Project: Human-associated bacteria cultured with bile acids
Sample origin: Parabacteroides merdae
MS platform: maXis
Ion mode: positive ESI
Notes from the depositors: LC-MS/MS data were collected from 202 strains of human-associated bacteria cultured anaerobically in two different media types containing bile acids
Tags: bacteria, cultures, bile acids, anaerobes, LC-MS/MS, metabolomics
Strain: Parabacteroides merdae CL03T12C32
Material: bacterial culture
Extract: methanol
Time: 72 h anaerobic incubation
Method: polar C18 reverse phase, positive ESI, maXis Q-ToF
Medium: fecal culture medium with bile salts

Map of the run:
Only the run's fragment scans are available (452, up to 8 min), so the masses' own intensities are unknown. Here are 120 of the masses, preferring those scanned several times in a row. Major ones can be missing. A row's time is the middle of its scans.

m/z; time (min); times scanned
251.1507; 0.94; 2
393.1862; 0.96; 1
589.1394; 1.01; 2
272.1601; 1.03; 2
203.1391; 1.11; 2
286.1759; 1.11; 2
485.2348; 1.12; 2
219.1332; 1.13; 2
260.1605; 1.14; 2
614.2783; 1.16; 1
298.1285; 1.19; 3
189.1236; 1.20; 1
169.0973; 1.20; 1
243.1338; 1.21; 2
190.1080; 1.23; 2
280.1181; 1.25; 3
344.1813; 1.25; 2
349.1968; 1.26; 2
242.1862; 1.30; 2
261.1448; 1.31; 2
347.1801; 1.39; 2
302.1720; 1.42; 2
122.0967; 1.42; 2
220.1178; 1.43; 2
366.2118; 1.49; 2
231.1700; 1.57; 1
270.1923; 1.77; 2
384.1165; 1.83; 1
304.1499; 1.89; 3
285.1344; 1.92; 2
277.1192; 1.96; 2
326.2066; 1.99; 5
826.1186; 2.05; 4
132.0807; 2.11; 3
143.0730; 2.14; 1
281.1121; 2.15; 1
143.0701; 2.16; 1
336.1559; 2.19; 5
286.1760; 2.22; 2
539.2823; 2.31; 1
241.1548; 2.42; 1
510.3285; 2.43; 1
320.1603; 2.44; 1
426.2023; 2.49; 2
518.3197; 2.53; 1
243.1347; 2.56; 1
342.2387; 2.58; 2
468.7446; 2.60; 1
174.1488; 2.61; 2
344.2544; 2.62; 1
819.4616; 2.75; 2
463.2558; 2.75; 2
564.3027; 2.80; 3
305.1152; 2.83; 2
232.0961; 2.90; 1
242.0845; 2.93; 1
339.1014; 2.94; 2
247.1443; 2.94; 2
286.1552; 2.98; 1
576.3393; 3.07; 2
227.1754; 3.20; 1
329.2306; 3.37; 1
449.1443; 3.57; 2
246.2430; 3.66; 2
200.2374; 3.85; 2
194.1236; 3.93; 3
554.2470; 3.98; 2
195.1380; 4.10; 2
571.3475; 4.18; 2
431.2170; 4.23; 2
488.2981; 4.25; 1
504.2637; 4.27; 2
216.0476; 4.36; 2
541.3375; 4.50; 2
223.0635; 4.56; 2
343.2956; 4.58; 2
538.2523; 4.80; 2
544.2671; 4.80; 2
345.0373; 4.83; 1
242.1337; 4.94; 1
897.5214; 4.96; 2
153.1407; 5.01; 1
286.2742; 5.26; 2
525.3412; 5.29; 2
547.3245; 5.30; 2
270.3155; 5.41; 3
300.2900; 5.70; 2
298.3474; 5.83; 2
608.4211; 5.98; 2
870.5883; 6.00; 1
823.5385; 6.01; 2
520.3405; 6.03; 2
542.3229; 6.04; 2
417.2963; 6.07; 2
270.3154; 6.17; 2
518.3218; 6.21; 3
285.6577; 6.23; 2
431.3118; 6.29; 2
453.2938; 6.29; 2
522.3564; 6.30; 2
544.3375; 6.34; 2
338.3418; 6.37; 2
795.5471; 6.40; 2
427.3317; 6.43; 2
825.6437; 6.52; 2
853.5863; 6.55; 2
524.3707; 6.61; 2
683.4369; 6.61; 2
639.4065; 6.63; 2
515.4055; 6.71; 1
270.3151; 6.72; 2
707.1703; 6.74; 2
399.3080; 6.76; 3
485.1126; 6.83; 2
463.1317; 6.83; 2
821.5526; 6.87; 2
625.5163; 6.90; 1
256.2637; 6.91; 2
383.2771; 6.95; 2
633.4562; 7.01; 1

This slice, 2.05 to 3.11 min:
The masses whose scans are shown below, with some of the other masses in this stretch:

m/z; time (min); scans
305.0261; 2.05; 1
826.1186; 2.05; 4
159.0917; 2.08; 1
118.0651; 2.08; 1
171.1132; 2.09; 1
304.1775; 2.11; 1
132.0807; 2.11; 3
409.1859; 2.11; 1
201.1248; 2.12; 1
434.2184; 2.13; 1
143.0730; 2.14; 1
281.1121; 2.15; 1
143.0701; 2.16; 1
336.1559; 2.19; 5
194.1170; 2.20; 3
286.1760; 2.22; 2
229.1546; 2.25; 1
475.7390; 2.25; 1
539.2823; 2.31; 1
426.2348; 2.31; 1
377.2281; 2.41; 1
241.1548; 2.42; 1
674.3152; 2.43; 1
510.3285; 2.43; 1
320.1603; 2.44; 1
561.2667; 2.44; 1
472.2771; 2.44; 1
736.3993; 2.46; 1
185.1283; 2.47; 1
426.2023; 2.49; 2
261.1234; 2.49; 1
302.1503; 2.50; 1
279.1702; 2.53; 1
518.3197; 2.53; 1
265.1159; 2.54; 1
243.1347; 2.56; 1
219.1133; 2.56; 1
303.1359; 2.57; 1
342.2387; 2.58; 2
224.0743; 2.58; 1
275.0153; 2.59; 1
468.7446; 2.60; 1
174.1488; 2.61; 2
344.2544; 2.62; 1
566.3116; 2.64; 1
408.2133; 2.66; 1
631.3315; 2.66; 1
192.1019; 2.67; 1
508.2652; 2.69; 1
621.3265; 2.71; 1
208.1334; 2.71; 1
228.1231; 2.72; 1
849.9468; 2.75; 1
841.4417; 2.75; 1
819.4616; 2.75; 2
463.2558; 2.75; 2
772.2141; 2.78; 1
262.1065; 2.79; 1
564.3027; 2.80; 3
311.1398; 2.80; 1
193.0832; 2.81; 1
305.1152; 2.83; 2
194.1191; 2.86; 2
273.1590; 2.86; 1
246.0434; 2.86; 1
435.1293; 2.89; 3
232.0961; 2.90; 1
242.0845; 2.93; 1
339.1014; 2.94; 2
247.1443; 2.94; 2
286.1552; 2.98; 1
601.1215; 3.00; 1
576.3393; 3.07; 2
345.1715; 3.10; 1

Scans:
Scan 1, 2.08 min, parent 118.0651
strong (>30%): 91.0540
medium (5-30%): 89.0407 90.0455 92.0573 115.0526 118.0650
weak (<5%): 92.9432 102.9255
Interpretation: Ion formula C8H8N+; adduct and structure open. This scan alone may not settle the call. (p = 0.98).
Peaks:
91.0540 C7H7+ loss of HCN
118.0650 C8H8N+ precursor

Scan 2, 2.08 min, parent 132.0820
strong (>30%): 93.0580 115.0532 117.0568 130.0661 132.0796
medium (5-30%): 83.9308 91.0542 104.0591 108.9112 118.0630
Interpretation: Small ions: 91.0542 C7H7+. No formula scored well. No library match.

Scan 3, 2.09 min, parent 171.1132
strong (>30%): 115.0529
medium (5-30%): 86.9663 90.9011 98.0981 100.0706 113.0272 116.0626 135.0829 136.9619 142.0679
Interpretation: Tentative composition C8H15N2O2+. Much of the strong signal is not assigned to this ion.

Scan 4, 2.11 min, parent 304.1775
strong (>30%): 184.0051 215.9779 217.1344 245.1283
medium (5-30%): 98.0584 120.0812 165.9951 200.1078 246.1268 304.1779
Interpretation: C15H22N5O2+; most likely C15H21N5O2 as [M+H]+. No structure assigned.

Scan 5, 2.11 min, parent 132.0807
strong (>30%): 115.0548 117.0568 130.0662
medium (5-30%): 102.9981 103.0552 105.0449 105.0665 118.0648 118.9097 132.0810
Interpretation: Ion formula C9H10N+; adduct and structure open. This scan alone may not settle the call. (p = 0.98).
Peaks:
103.0552 C8H7+ loss of CH3N
115.0548 C9H7+ loss of NH3
117.0568 C8H7N+•
118.0648 C8H8N+ loss of CH2
132.0810 C9H10N+ precursor

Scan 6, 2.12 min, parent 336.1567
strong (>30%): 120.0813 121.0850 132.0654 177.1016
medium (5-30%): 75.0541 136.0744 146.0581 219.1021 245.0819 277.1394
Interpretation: C16H22N3O5+; most likely C16H21N3O5 as [M+H]+. No structure assigned. This scan alone may not settle the call. (p = 0.73).
Peaks:
120.0813 C8H10N+
132.0654 C5H10NO3+
177.1016 C10H13N2O+
219.1021 C13H15O3+
245.0819 C14H13O4+ loss of C2H9N3O

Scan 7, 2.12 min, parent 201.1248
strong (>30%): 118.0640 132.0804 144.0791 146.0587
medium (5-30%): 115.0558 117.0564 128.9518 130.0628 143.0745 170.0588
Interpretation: Tentative composition C9H17N2O3+. This scan alone may not settle the call. Much of the strong signal is not assigned to this ion.

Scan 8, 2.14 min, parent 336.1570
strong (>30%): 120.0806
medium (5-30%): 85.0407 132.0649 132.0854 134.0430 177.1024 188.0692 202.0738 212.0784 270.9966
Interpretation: C16H22N3O5+; most likely C16H21N3O5 as [M+H]+. No structure assigned. This scan alone may not settle the call. (p = 0.74).
Peaks:
120.0806 C8H10N+
132.0649 C5H10NO3+
177.1024 C10H13N2O+

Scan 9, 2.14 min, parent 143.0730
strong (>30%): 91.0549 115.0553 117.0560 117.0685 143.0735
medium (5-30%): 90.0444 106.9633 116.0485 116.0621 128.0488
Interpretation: Mass differences fit HCN to 116.0621. Small ions: 128.0488 C9H6N+, 91.0549 C7H7+. Commonly read as 91.0549 (benzyl or tropylium), though other structures fit. No formula scored well. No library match.

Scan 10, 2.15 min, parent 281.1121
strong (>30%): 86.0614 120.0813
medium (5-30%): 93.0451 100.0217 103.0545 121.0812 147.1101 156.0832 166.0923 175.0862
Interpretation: Ion formula C13H17N2O5+; adduct and structure open. This scan alone may not settle the call.

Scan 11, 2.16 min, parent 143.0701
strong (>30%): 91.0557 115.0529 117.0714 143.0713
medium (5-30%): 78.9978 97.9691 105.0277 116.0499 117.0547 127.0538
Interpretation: Small ions: 117.0547 C5H9O3+. No formula scored well. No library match.

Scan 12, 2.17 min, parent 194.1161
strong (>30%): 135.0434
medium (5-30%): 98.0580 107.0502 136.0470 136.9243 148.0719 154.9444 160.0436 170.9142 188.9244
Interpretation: Mass differences fit C3H9N to 135.0434. No formula scored well. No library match.

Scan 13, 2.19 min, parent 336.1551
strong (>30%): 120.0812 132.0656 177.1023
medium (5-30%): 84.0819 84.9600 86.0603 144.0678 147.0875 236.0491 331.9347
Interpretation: C16H22N3O5+; most likely C16H21N3O5 as [M+H]+. No structure assigned. (p = 0.81).
Structure candidates for C16H21N3O5 [M+H]+, most likely first:
NC(Cc1ccccc1)C(=O)NCC(=O)N1CC(O)CC1C(=O)O (in silico): 0.10
CC(=O)NC(C)C(=O)NCC(=O)NC(Cc1ccccc1)C(=O)O (in silico): 0.03
other: 0.87
Peaks:
86.0603 C4H8NO+
120.0812 C8H10N+
132.0656 C5H10NO3+
177.1023 C10H13N2O+

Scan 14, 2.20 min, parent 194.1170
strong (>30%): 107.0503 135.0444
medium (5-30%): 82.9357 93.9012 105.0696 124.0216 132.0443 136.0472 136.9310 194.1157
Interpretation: Ion formula C11H16NO2+; adduct and structure open. This scan alone may not settle the call. (p = 0.98).
Structure candidates, most likely first:
(4-carboxyphenyl)methyl-trimethylazanium, C[N+](C)(C)Cc1ccc(C(=O)O)cc1 as [M]+: 0.13
2-phenyl-2-(trimethylazaniumyl)acetate, C[N+](C)(C)C(C(=O)[O-])c1ccccc1 as [M+H]+: 0.03
C[N+](C)(C)CC(=O)c1ccc(O)cc1 as [M]+ (in silico): 0.03
other: 0.81
Peaks:
105.0696 C8H9+ loss of C3H7NO2
132.0443 C8H6NO+
135.0444 C8H7O2+ loss of C3H9N
194.1157 C11H16NO2+ precursor

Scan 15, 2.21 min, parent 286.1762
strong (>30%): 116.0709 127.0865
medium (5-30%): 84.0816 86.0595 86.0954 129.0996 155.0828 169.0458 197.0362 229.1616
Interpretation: C13H24N3O4+; most likely C13H23N3O4 as [M+H]+. No structure assigned.

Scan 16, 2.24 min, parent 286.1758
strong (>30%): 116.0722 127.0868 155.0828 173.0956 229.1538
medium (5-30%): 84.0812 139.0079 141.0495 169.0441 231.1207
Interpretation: Tentative composition C13H24N3O4+. (p = 0.53).
Structure candidates for C13H23N3O4 [M+H]+, most likely first:
CC(C)CC(N)C(=O)NCC(=O)N1CCCC1C(=O)O: 0.15
Gly-Pro-Leu, CC(C)CC(NC(=O)C1CCCN1C(=O)CN)C(=O)O: 0.11
Ile-Gly-Pro, CCC(C)C(N)C(=O)NCC(=O)N1CCCC1C(=O)O: 0.08
Gly-Pro-Ile, CCC(C)C(NC(=O)C1CCCN1C(=O)CN)C(=O)O: 0.08
other: 0.58
Peaks:
84.0812 C5H10N+
127.0868 C6H11N2O+
173.0956 C12H13O+
229.1538 C11H21N2O3+ loss of C2H3NO

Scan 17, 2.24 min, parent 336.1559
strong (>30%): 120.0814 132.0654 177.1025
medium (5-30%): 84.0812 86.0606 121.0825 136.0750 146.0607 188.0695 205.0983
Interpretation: C16H22N3O5+; most likely C16H21N3O5 as [M+H]+. No structure assigned. (p = 0.97).
Structure candidates for C16H21N3O5 [M+H]+, most likely first:
NCC(=O)NC(Cc1ccccc1)C(=O)N1CC(O)CC1C(=O)O (in silico): 0.20
NC(Cc1ccccc1)C(=O)NCC(=O)N1CC(O)CC1C(=O)O (in silico): 0.03
other: 0.77
Peaks:
84.0812 C5H10N+
86.0606 C4H8NO+
120.0814 C8H10N+
132.0654 C5H10NO3+
136.0750 C8H10NO+
146.0607 C9H8NO+
177.1025 C10H13N2O+
188.0695 C11H10NO2+
205.0983 C11H13N2O2+

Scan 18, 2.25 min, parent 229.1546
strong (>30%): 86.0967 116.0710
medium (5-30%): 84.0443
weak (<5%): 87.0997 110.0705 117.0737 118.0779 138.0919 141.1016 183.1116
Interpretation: Tentatively H-Ile-Pro-OH, CCC(C)C(N)C(=O)N1CCCC1C(=O)O or a related isomer (C11H20N2O3, [M+H]+). (p = 0.50).
Structure candidates for C11H20N2O3 [M+H]+, most likely first:
H-Ile-Pro-OH, CCC(C)C(N)C(=O)N1CCCC1C(=O)O: 0.18
Leucylproline, CC(C)CC(N)C(=O)N1CCCC1C(=O)O: 0.14
other: 0.68
Peaks:
84.0443 C4H6NO+
86.0967 C5H12N+
116.0710 C5H10NO2+

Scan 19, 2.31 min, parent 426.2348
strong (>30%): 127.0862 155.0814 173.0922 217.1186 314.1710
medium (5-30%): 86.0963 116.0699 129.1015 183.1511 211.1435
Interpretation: Tentative composition C19H32N5O6+. Another ion of the same compound would help confirm this. (p = 0.63).
Peaks:
86.0963 C5H12N+
116.0699 C5H10NO2+
127.0862 C6H11N2O+
129.1015 C6H13N2O+
155.0814 C7H11N2O2+
173.0922 C7H13N2O3+
211.1435 C11H19N2O2+
217.1186 C9H17N2O4+
314.1710 C14H24N3O5+

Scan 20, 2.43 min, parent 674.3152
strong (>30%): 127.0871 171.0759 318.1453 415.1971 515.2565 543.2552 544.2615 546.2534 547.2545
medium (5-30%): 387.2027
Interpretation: Small ions: 171.0759 C7H11N2O3+, 127.0871 C6H11N2O+. No formula scored well. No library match.

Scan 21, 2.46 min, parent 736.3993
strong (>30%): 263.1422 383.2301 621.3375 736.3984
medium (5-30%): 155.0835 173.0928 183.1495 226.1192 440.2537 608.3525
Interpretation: No formula scored well. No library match.

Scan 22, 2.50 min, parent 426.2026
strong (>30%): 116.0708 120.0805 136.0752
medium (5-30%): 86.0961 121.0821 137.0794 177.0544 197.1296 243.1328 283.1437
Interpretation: Likely Phe-Tyr-Pro, NC(Cc1ccccc1)C(=O)NC(Cc1ccc(O)cc1)C(=O)N1CCCC1C(=O)O or a close isomer (C23H27N3O5, [M+H]+). (p = 0.73).
Peaks:
86.0961 C5H12N+
116.0708 C5H10NO2+
120.0805 C8H10N+
136.0752 C8H10NO+
177.0544 C10H9O3+
197.1296 C10H17N2O2+
243.1328 C11H19N2O4+
283.1437 C17H19N2O2+

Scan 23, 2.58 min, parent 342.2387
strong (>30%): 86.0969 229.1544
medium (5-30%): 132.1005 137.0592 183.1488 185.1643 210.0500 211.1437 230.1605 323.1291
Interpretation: C17H32N3O4+; most likely C17H31N3O4 as [M+H]+. No structure assigned. (p = 0.81).
Structure candidates for C17H31N3O4 [M+H]+, most likely first:
diprotin A, CCC(C)C(N)C(=O)N1CCCC1C(=O)NC(C(=O)O)C(C)CC: 0.20
CCC(C)C(N)C(=O)N1CCC(C(=O)NC(C(=O)O)C(C)C)CC1: 0.05
Leu-Pro-Ile, CCC(C)C(NC(=O)C1CCCN1C(=O)C(N)CC(C)C)C(=O)O: 0.04
other: 0.71
Peaks:
86.0969 C5H12N+
137.0592 C8H9O2+
183.1488 C10H19N2O+
185.1643 C10H21N2O+
211.1437 C11H19N2O2+
229.1544 C11H21N2O3+

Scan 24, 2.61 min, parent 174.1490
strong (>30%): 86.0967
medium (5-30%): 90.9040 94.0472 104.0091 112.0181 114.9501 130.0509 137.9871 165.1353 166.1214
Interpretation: C9H20NO2+; most likely C9H19NO2 as [M+H]+. No structure assigned. (p = 0.91).
Peaks:
86.0967 C5H12N+ loss of C4H8O2

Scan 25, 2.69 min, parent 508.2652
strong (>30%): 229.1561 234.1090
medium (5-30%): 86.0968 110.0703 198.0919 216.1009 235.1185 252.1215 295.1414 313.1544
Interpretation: Small ions: 110.0703 C5H8N3+, 86.0968 C5H12N+. Commonly read as 110.0703 (histidine immonium), 86.0968 (leucine or isoleucine immonium), though other structures fit. Candidate ion formulas, none certain: C25H38N3O8+, score 0.14. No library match.

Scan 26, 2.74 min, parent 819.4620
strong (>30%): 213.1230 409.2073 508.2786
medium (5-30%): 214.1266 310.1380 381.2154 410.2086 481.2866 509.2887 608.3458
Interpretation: Tentative composition C39H63N8O11+. (p = 0.51).
Peaks:
213.1230 C10H17N2O3+

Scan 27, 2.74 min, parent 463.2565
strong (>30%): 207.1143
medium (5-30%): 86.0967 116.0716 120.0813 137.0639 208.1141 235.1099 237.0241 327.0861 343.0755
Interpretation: Ion formula C23H35N4O6+; adduct and structure open. This scan alone may not settle the call.

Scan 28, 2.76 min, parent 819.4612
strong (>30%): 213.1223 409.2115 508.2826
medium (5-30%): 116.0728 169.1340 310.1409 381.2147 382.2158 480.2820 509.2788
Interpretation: Tentative composition C39H63N8O11+. (p = 0.51).
Peaks:
169.1340 C9H17N2O+
508.2826 C29H38N3O5+

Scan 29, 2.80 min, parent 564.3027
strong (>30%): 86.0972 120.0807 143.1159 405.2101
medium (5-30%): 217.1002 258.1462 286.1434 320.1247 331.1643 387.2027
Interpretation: Tentative composition C27H42N5O8+. (p = 0.77).
Peaks:
86.0972 C5H12N+
120.0807 C8H10N+
217.1002 C17H13+
286.1434 C17H20NO3+
320.1247 C15H18N3O5+
331.1643 C18H23N2O4+
405.2101 C17H31N3O8+•

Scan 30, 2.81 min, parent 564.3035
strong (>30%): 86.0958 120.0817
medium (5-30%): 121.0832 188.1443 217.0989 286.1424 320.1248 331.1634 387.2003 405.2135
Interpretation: C27H42N5O8+; most likely C27H41N5O8 as [M+H]+. No structure assigned. (p = 0.94). Class: Polypeptides.
Peaks:
86.0958 C5H12N+
120.0817 C8H10N+
188.1443 C13H18N+
320.1248 C15H18N3O5+
405.2135 C20H29N4O5+

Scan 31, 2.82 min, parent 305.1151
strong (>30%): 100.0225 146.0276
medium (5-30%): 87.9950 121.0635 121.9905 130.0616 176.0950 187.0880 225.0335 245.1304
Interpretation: C12H21N2O5S+; most likely C12H20N2O5S as [M+H]+. No structure assigned. This scan alone may not settle the call. (p = 0.73).
Peaks:
121.9905 C2H4NO3S+
146.0276 C5H8NO2S+
225.0335 C9H9N2O3S+

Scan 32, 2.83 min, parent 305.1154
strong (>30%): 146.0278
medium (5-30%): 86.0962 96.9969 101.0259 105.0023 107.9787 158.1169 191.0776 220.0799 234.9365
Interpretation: C12H21N2O5S+; most likely C12H20N2O5S as [M+H]+. No structure assigned. This scan alone may not settle the call. (p = 0.79).
Peaks:
86.0962 C5H12N+
146.0278 C5H8NO2S+
158.1169 C8H16NO2+

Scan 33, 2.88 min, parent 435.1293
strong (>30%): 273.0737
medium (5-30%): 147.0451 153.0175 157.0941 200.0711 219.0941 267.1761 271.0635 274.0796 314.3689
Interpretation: Ion formula C21H23O10+; adduct and structure open.

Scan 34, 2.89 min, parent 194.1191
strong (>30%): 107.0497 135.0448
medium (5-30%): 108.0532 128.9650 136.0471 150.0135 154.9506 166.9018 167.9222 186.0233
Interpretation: Mass differences fit C3H9N to 135.0448. Small ions: 107.0497 C7H7O+. No formula scored well. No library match.

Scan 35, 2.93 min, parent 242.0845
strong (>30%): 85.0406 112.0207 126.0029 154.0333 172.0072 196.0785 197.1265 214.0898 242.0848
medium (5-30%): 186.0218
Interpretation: Tentative composition C11H16NO3S+.

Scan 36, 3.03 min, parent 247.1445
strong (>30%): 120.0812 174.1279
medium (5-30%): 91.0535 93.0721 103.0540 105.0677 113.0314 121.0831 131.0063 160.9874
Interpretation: Ion formula C14H19N2O2+; adduct and structure open. (p = 0.95).
Peaks:
91.0535 C7H7+
103.0540 C8H7+
120.0812 C8H10N+
174.1279 C12H16N+ loss of C2H3NO2

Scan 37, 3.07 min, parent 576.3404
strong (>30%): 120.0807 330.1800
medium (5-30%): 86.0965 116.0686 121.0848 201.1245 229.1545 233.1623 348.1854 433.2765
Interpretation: C29H46N5O7+; most likely C29H45N5O7 as [M+H]+. No structure assigned. (p = 0.96).
Structure candidates for C29H45N5O7 [M+H]+, most likely first:
CCC(C)C(NC(=O)C(CC(C)C)NC(=O)C(CO)NC(=O)C(N)Cc1ccccc1)C(=O)N1CCCC1C(=O)O (in silico): 0.06
CCC(C)C(NC(=O)C(N)Cc1ccccc1)C(=O)NC(CO)C(=O)NC(C(=O)N1CCCC1C(=O)O)C(C)CC (in silico): 0.04
other: 0.90
Peaks:
86.0965 C5H12N+
120.0807 C8H10N+
201.1245 C9H17N2O3+
229.1545 C11H21N2O3+
330.1800 C18H24N3O3+

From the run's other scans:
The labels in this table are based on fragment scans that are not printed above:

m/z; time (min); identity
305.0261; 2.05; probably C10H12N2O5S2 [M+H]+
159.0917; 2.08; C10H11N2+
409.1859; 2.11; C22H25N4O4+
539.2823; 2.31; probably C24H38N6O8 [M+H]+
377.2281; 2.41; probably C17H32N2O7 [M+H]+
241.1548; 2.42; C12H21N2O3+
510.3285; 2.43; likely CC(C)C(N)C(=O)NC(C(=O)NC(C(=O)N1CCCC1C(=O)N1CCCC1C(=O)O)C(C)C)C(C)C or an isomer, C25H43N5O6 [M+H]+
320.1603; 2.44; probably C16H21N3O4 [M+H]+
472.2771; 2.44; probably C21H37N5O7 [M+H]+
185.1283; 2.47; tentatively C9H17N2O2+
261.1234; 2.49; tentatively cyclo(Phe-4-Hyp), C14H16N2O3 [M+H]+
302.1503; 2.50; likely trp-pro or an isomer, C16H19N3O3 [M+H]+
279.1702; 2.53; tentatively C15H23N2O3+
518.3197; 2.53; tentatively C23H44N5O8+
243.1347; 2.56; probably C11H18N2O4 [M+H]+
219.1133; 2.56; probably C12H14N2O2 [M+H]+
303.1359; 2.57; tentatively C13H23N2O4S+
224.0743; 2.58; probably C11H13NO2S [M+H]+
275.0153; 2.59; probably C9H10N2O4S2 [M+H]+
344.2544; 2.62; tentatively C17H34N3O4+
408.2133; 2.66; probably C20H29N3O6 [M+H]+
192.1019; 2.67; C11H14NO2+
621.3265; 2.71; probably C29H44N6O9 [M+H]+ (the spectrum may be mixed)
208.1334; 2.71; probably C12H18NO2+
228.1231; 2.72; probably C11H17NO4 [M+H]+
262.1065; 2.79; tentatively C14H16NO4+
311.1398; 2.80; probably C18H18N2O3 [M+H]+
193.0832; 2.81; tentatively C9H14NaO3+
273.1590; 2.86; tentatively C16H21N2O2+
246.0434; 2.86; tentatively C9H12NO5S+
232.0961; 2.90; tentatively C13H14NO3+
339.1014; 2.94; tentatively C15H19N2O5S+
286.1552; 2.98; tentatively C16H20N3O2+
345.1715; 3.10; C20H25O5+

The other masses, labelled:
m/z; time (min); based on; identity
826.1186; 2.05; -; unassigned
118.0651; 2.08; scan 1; probably C8H8N+
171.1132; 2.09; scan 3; tentatively C8H15N2O2+ (the spectrum may be mixed)
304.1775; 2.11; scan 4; probably C15H21N5O2 [M+H]+
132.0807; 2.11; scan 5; probably C9H10N+
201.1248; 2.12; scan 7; tentatively C9H17N2O3+ (the spectrum may be mixed)
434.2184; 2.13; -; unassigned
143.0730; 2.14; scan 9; unassigned
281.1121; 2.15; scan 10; probably C13H17N2O5+
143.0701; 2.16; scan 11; unassigned
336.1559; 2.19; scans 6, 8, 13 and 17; probably C16H21N3O5 [M+H]+
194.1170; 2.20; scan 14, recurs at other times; probably C11H16NO2+ (perhaps background, or a peak's tail)
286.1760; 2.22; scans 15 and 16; probably C13H23N3O4 [M+H]+
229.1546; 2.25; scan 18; tentatively H-Ile-Pro-OH or an isomer, C11H20N2O3 [M+H]+
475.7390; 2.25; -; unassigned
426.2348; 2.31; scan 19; tentatively C19H32N5O6+
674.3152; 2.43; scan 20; unassigned
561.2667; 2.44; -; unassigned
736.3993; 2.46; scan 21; unassigned
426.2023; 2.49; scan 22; likely Phe-Tyr-Pro or an isomer, C23H27N3O5 [M+H]+
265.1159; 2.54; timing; probably [M+Na]+ of the molecule that gives 243.1347 (C11H18N2O4)
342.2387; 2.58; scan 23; probably C17H31N3O4 [M+H]+
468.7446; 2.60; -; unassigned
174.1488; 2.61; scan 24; probably C9H19NO2 [M+H]+
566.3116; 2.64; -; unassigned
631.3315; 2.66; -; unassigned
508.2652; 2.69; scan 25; unassigned
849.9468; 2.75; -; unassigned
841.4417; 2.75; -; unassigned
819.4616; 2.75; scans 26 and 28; tentatively C39H63N8O11+
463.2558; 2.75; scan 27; probably C23H35N4O6+
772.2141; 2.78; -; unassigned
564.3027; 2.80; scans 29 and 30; probably C27H41N5O8 [M+H]+
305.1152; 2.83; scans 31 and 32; probably C12H20N2O5S [M+H]+
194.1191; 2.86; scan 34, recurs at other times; unassigned (perhaps background, or a peak's tail)
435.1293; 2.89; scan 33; probably C21H23O10+
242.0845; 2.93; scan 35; tentatively C11H16NO3S+
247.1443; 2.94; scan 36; C14H19N2O2+
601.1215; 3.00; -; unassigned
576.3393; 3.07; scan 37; probably C29H45N5O7 [M+H]+

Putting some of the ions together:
- At 2.56 min, 2 masses probably come from one molecule, C11H18N2O4: 243.1347 [M+H]+ and 265.1159 [M+Na]+.